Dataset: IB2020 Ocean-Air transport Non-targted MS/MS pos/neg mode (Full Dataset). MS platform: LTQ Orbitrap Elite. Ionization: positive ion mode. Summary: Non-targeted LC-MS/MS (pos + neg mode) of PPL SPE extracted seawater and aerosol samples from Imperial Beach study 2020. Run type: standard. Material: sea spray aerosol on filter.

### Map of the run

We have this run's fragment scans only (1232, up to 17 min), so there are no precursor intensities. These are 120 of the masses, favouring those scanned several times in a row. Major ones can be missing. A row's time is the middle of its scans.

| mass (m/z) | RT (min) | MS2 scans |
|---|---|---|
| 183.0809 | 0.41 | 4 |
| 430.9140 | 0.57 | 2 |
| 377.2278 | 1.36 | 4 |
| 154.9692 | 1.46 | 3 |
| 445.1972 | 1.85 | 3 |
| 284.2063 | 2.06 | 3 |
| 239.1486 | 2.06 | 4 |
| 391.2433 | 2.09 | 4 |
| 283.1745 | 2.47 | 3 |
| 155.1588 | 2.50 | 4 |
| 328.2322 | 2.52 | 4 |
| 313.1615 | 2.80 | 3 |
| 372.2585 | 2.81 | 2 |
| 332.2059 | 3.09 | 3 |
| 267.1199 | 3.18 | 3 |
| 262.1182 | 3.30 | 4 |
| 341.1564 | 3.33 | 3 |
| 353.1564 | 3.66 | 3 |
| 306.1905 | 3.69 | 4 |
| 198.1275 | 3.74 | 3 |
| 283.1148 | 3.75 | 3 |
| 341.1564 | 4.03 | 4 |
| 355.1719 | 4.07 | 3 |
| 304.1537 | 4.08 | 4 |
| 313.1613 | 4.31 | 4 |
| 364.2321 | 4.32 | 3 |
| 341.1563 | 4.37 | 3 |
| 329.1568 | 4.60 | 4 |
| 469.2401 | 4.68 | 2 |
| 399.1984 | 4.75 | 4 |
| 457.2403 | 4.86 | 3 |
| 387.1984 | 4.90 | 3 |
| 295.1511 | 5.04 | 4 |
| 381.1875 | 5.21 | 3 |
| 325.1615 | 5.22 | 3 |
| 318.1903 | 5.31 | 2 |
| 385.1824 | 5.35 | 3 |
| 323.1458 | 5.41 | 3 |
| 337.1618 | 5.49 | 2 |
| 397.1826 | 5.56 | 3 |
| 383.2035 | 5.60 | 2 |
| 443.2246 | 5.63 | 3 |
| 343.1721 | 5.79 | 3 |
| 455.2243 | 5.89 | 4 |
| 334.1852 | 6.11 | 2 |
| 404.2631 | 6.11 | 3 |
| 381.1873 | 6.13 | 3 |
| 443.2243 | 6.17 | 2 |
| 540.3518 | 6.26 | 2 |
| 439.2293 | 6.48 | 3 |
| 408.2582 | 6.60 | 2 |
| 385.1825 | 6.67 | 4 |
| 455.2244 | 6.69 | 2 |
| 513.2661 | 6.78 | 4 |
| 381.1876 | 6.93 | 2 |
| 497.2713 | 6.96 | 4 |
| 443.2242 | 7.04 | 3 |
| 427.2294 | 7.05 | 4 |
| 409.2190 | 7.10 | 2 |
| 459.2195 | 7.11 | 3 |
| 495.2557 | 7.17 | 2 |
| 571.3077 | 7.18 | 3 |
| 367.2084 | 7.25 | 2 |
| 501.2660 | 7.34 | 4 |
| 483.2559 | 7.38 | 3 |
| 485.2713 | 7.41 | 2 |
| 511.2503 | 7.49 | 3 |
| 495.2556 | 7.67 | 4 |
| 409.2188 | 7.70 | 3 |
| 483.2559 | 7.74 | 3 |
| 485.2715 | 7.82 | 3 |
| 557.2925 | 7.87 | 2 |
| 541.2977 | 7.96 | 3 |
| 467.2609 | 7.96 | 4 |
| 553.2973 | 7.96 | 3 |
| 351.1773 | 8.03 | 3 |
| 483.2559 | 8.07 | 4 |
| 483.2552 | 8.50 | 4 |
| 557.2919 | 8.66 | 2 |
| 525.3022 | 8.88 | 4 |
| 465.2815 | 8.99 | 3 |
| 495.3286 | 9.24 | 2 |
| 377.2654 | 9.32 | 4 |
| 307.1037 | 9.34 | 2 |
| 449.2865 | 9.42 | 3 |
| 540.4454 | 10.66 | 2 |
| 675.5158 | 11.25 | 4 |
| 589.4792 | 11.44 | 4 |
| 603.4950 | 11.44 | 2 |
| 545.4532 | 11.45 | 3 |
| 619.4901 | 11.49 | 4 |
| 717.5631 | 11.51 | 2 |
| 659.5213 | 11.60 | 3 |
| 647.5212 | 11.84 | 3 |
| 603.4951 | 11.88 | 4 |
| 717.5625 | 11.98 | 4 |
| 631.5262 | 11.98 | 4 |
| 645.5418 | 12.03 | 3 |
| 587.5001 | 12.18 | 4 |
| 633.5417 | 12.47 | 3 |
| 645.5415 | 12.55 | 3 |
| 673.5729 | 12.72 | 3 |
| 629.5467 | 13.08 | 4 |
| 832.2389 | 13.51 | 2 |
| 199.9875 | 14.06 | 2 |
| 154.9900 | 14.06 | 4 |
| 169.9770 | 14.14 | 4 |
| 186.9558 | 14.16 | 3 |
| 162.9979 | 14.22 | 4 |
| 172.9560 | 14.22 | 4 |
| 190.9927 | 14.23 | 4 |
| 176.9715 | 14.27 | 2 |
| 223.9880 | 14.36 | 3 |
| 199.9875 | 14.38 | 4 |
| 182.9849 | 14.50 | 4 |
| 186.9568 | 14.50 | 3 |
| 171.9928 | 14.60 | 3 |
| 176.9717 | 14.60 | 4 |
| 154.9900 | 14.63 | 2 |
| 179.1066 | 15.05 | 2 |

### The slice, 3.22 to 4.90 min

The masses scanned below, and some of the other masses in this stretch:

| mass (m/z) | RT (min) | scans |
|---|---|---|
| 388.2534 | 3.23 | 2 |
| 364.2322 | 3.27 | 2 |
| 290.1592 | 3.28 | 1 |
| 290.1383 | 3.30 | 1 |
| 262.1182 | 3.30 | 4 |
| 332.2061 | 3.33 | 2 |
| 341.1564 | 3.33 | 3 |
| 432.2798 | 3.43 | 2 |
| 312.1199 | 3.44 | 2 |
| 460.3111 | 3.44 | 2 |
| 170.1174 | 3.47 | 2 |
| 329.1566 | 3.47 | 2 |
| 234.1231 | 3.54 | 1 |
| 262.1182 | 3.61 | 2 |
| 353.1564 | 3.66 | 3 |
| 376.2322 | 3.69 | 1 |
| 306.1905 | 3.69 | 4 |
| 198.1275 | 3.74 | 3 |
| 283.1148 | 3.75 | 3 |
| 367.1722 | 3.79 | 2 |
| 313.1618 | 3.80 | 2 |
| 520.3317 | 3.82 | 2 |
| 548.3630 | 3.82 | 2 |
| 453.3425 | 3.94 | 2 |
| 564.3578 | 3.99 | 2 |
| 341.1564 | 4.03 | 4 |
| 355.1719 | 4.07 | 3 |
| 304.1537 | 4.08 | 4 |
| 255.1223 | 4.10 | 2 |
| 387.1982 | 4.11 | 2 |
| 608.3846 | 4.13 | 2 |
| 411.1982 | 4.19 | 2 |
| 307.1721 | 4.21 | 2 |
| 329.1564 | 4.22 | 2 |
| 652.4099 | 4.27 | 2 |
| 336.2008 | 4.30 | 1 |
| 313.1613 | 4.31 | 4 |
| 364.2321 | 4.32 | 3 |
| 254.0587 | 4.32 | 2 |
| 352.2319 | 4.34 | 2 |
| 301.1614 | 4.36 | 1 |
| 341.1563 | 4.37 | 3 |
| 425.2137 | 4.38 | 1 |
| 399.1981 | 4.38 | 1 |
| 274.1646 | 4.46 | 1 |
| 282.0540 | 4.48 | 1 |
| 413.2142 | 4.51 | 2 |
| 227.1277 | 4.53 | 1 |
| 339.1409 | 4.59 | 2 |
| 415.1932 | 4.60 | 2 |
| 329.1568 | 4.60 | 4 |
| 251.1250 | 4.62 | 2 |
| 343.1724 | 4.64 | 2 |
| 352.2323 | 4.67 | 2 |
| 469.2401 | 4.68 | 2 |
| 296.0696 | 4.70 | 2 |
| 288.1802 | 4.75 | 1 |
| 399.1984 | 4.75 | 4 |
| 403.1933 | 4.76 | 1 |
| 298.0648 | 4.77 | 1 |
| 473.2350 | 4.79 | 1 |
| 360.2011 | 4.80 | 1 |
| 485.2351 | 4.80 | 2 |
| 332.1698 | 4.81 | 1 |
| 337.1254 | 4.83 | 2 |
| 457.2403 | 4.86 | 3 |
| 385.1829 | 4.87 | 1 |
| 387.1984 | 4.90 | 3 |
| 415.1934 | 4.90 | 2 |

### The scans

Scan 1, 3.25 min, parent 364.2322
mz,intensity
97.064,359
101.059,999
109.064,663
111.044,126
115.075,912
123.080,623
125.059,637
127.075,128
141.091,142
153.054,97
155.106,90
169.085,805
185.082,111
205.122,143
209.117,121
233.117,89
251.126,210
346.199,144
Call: Likely formula C17H30O7 ([M+NH4]+, ion C17H34NO7+). Estimated probability 0.89.

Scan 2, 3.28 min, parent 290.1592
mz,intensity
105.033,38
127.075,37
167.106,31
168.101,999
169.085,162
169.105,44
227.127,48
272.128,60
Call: Ion formula probably C13H24NO6+. Another ion of the same compound would help confirm this. Estimated probability 0.84.

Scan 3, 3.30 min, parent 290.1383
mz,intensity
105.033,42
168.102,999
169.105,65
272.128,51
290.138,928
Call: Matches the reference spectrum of Benzoylecgonine. Formula C16H19NO4, ion [M+H]+, structure CN1C2CCC1C(C(=O)O)C(OC(=O)c1ccccc1)C2. Class: Benzenoids / Benzene and substituted derivatives.

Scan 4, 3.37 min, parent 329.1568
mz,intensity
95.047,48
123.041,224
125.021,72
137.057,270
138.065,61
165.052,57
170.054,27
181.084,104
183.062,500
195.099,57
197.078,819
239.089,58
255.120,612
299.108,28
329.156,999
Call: Likely formula C14H26O7 ([M+Na]+, ion C14H26NaO7+). Estimated probability 0.81.

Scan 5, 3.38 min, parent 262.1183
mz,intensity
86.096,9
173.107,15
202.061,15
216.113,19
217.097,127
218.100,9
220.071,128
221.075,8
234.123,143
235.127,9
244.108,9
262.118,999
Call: Putatively Imazapyr (C13H15N3O3, [M+H]+): CC(C)C1(C)N=C(c2ncccc2C(=O)O)NC1=O

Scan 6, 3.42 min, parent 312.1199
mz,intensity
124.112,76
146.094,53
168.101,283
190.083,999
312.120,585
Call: Best structure, with high confidence: Benzoylecgonine, CN1C2CCC1C(C(=O)O)C(OC(=O)c1ccccc1)C2 (C16H19NO4, [M+Na]+). Estimated probability 0.93.
Chance of each structure for C16H19NO4 [M+Na]+:
- Benzoylecgonine, CN1C2CCC1C(C(=O)O)C(OC(=O)c1ccccc1)C2 (0.93)
- something else (0.07)

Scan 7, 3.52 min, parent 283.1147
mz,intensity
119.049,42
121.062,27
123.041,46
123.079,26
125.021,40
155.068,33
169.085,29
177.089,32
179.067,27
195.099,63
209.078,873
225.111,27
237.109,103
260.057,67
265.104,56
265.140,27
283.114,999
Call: Precursor loses CH2O2 to 237.109. Likely formula C12H20O6 ([M+Na]+, ion C12H20NaO6+). Estimated probability 0.76.

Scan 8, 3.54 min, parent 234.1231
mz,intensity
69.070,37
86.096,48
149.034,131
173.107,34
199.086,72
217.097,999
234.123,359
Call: The ion is C12H16N3O2+. Estimated probability 1.00.

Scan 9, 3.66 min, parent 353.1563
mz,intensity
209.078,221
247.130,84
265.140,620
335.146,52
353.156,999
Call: Likely formula C16H26O7 ([M+Na]+, ion C16H26NaO7+). Estimated probability 0.84.

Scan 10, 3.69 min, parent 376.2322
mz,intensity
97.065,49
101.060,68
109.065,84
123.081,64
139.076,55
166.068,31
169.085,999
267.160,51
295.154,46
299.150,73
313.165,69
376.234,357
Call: Likely formula C18H30O7 ([M+NH4]+, ion C18H34NO7+). Estimated probability 0.76.

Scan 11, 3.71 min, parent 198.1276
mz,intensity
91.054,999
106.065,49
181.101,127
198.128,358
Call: The ion is C14H16N+. Estimated probability 1.00. Likely class: Benzene and substituted derivatives.

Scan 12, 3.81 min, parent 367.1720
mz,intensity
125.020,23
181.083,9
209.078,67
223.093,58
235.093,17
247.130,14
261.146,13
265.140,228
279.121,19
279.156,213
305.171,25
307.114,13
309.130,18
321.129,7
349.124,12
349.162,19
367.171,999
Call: Likely formula C17H28O7 ([M+Na]+, ion C17H28NaO7+). Estimated probability 0.91.

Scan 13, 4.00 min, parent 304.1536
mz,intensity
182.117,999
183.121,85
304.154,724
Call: Cocaine, C17H21NO4, [M+H]+, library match (level 2). SMILES COC(=O)C1C(OC(=O)c2ccccc2)CC2CCC1N2C

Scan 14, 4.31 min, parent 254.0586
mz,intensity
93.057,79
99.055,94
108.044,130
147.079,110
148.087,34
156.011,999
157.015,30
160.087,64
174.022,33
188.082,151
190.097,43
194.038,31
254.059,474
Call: Likely formula C10H11N3O3S ([M+H]+, ion C10H12N3O3S+). Estimated probability 0.98.

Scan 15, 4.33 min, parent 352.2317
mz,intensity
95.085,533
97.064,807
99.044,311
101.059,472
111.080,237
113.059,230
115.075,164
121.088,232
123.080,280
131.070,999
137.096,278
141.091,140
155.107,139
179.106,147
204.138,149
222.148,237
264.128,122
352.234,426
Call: The ion is C16H34NO7+. Estimated probability 0.97.

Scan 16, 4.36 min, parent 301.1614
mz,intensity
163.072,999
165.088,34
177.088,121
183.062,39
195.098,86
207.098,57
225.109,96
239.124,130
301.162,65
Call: Likely formula C11H20N6O4 ([M+H]+, ion C11H21N6O4+). Estimated probability 0.94.
Chance of each structure:
- COCNc1nc(N(CO)COC)nc(N(CO)COC)n1 as [M+H-H2O]+ (0.18)
- COCNc1nc(NC(C)=O)nc(N(COC)COC)n1 as [M+H]+ (0.07)
- COCN(CO)c1nc(NCO)nc(N(COC)COC)n1 as [M+H-H2O]+ (0.06)
- COCNc1nc(N(C)COC)nc(N(C=O)COC)n1 as [M+H]+ (0.04)
- something else (0.65)

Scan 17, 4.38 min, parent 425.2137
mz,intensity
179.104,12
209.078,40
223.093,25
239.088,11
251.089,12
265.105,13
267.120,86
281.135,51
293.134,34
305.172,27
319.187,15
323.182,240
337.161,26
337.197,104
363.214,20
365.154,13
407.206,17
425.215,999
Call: Likely formula C20H34O8 ([M+Na]+, ion C20H34NaO8+). Estimated probability 0.99.

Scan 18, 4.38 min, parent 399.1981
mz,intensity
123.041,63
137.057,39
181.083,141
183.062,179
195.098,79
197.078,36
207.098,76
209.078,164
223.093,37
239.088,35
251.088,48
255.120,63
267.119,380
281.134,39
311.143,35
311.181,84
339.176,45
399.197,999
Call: Likely formula C18H32O8 ([M+Na]+, ion C18H32NaO8+). Estimated probability 0.95.

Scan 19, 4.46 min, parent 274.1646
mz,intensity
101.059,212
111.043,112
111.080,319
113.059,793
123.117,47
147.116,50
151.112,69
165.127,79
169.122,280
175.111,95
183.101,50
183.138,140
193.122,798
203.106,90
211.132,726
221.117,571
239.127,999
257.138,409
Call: The ion is C13H24NO5+. Estimated probability 1.00.

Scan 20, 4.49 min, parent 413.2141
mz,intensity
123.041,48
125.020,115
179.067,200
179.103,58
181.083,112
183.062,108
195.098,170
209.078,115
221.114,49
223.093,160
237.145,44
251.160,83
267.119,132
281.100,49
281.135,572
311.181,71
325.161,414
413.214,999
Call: Likely formula C19H34O8 ([M+Na]+, ion C19H34NaO8+). Estimated probability 0.93.

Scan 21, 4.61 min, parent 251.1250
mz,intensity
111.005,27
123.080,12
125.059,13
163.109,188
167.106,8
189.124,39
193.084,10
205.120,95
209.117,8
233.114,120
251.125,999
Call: Likely formula C12H20O4 ([M+Na]+, ion C12H20NaO4+). Estimated probability 0.96.

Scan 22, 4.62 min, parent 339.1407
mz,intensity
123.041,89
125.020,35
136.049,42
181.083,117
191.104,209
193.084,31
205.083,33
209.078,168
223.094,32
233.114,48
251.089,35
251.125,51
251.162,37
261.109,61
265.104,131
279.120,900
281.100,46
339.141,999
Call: Likely formula C15H24O7 ([M+Na]+, ion C15H24NaO7+). Estimated probability 0.94.

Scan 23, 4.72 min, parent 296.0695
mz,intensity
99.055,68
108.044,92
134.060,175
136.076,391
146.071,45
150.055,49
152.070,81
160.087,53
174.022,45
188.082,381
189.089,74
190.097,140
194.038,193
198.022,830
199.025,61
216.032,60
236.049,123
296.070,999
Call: Level 2: Acetyl-sulfamethoxazole | C12H13N3O4S | [M+H]+ | CC(=O)Nc1ccc(S(=O)(=O)Nc2cc(C)on2)cc1

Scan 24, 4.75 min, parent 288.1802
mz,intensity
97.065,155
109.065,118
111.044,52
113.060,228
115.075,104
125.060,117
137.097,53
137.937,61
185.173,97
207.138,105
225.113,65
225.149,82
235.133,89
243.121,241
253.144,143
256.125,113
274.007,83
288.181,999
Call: Ion formula probably C14H26NO5+. Estimated probability 0.68.

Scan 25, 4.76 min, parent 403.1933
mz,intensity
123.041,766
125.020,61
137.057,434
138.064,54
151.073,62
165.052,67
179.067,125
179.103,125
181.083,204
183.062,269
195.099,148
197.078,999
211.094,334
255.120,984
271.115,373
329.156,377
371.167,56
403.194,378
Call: Likely formula C17H32O9 ([M+Na]+, ion C17H32NaO9+). Estimated probability 0.77.

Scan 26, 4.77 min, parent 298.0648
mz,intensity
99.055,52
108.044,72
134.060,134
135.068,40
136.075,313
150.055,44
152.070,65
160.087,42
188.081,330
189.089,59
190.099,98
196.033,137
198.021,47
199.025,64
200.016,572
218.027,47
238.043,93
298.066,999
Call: Precursor loses C2H4O2 to 238.043. Small ions: 160.087 C9H10N3+, 108.044 C6H6NO+, 99.055 C4H7N2O+. Formula candidates: C15H12N3O2S+ 0.09. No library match.

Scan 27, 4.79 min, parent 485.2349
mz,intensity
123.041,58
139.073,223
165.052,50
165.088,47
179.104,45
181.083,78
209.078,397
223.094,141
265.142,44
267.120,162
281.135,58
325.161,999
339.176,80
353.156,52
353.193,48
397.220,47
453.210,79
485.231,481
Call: Formula candidates: C22H38NaO10+ 0.36. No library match.

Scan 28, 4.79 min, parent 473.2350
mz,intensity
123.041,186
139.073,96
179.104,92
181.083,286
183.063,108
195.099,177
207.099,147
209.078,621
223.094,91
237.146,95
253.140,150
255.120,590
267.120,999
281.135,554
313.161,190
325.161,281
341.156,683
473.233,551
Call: Formula candidates: C21H38NaO10+ 0.34. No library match.

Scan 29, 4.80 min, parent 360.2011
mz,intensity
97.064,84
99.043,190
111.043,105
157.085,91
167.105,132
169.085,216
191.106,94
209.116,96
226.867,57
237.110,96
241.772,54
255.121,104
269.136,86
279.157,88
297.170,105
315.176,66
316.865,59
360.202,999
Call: Precursor loses C3H9NO2 to 269.136. Ion formula probably C17H30NO7+. Estimated probability 0.84.

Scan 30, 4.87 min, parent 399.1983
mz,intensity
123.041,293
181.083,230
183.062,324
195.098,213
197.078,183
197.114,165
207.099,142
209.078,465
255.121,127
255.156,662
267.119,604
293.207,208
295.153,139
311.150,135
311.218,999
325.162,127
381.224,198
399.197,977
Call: Ion formula probably C18H32NaO8+. Estimated probability 0.82.

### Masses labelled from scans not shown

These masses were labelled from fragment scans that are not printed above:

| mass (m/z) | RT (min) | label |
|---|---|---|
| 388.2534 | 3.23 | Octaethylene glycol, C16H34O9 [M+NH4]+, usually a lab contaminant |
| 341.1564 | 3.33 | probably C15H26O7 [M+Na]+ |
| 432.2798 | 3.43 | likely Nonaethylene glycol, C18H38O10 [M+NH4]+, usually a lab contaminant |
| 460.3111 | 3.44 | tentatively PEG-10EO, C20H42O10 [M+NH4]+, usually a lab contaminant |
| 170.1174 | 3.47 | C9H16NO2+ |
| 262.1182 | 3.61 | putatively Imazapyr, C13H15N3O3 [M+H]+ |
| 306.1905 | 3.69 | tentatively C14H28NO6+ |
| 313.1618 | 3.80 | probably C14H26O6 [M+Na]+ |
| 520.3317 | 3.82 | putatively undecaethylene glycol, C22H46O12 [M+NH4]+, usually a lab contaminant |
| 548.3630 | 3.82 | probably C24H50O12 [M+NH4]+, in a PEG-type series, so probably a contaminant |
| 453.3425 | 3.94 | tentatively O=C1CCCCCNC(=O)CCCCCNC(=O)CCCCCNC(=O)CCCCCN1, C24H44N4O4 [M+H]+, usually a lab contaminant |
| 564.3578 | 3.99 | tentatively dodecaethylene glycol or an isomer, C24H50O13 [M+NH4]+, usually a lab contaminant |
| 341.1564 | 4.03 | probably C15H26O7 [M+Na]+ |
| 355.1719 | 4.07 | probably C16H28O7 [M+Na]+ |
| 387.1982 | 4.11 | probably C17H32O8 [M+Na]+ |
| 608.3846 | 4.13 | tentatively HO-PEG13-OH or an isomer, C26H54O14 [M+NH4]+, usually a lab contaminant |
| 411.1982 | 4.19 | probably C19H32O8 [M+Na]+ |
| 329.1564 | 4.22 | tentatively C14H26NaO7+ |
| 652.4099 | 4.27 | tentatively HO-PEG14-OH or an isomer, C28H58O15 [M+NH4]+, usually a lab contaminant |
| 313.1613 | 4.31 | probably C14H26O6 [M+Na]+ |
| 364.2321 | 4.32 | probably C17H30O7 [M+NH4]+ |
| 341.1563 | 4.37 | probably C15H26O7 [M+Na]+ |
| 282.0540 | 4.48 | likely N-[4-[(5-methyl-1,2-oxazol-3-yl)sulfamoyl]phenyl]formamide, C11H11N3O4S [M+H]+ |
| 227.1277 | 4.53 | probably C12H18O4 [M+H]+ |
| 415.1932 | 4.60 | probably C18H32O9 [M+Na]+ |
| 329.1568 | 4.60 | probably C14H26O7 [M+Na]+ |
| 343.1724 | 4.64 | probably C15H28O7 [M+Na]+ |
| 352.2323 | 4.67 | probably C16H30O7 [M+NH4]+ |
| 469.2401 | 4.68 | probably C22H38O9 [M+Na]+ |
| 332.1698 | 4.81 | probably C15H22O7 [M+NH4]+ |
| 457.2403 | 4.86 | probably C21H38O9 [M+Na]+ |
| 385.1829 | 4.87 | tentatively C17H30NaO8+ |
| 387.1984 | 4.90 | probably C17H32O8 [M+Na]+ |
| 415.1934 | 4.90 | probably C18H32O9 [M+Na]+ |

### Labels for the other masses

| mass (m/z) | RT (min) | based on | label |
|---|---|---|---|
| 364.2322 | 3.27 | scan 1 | probably C17H30O7 [M+NH4]+ |
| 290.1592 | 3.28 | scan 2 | tentatively C13H24NO6+ |
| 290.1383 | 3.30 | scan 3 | putatively Benzoylecgonine, C16H19NO4 [M+H]+ |
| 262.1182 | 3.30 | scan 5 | putatively Imazapyr, C13H15N3O3 [M+H]+ |
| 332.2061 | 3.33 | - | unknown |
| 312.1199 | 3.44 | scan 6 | Benzoylecgonine, C16H19NO4 [M+Na]+ |
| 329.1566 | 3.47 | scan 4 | probably C14H26O7 [M+Na]+ |
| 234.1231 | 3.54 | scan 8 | C12H16N3O2+ |
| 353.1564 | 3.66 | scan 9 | probably C16H26O7 [M+Na]+ |
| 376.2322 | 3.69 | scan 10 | probably C18H30O7 [M+NH4]+ |
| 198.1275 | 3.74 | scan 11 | C14H16N+ |
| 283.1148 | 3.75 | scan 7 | probably C12H20O6 [M+Na]+ |
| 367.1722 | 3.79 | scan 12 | probably C17H28O7 [M+Na]+ |
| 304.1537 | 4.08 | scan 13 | putatively Cocaine, C17H21NO4 [M+H]+ |
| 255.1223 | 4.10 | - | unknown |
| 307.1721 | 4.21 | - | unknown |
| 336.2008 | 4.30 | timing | probably [M+NH4]+ of the molecule that gives 341.1563 (C15H26O7) |
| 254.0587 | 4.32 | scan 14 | probably C10H11N3O3S [M+H]+ |
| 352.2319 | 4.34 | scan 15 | C16H34NO7+ |
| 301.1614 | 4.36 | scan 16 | probably C11H20N6O4 [M+H]+ |
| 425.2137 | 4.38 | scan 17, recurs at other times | probably C20H34O8 [M+Na]+ (perhaps background, or a peak's tail) |
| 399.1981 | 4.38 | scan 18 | probably C18H32O8 [M+Na]+ |
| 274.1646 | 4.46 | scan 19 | C13H24NO5+ |
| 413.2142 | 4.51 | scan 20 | probably C19H34O8 [M+Na]+ |
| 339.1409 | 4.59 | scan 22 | probably C15H24O7 [M+Na]+ |
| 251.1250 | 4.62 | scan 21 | probably C12H20O4 [M+Na]+ |
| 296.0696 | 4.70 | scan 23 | putatively Acetyl-sulfamethoxazole, C12H13N3O4S [M+H]+ |
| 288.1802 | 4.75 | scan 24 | tentatively C14H26NO5+ |
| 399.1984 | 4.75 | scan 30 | tentatively C18H32NaO8+ |
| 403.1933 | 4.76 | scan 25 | probably C17H32O9 [M+Na]+ |
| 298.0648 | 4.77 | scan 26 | unknown |
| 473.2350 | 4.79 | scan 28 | unknown |
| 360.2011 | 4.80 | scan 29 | tentatively C17H30NO7+ |
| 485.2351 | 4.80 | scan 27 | unknown |
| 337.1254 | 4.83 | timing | probably [M+Na]+ of the molecule that gives 332.1698 (C15H22O7) |

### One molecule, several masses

- At 4.37 min, 2 masses probably come from one molecule, C15H26O7: 341.1563 [M+Na]+ and 336.2008 [M+NH4]+.
- At 4.81 min, 2 masses probably come from one molecule, C15H22O7: 332.1698 [M+NH4]+ and 337.1254 [M+Na]+.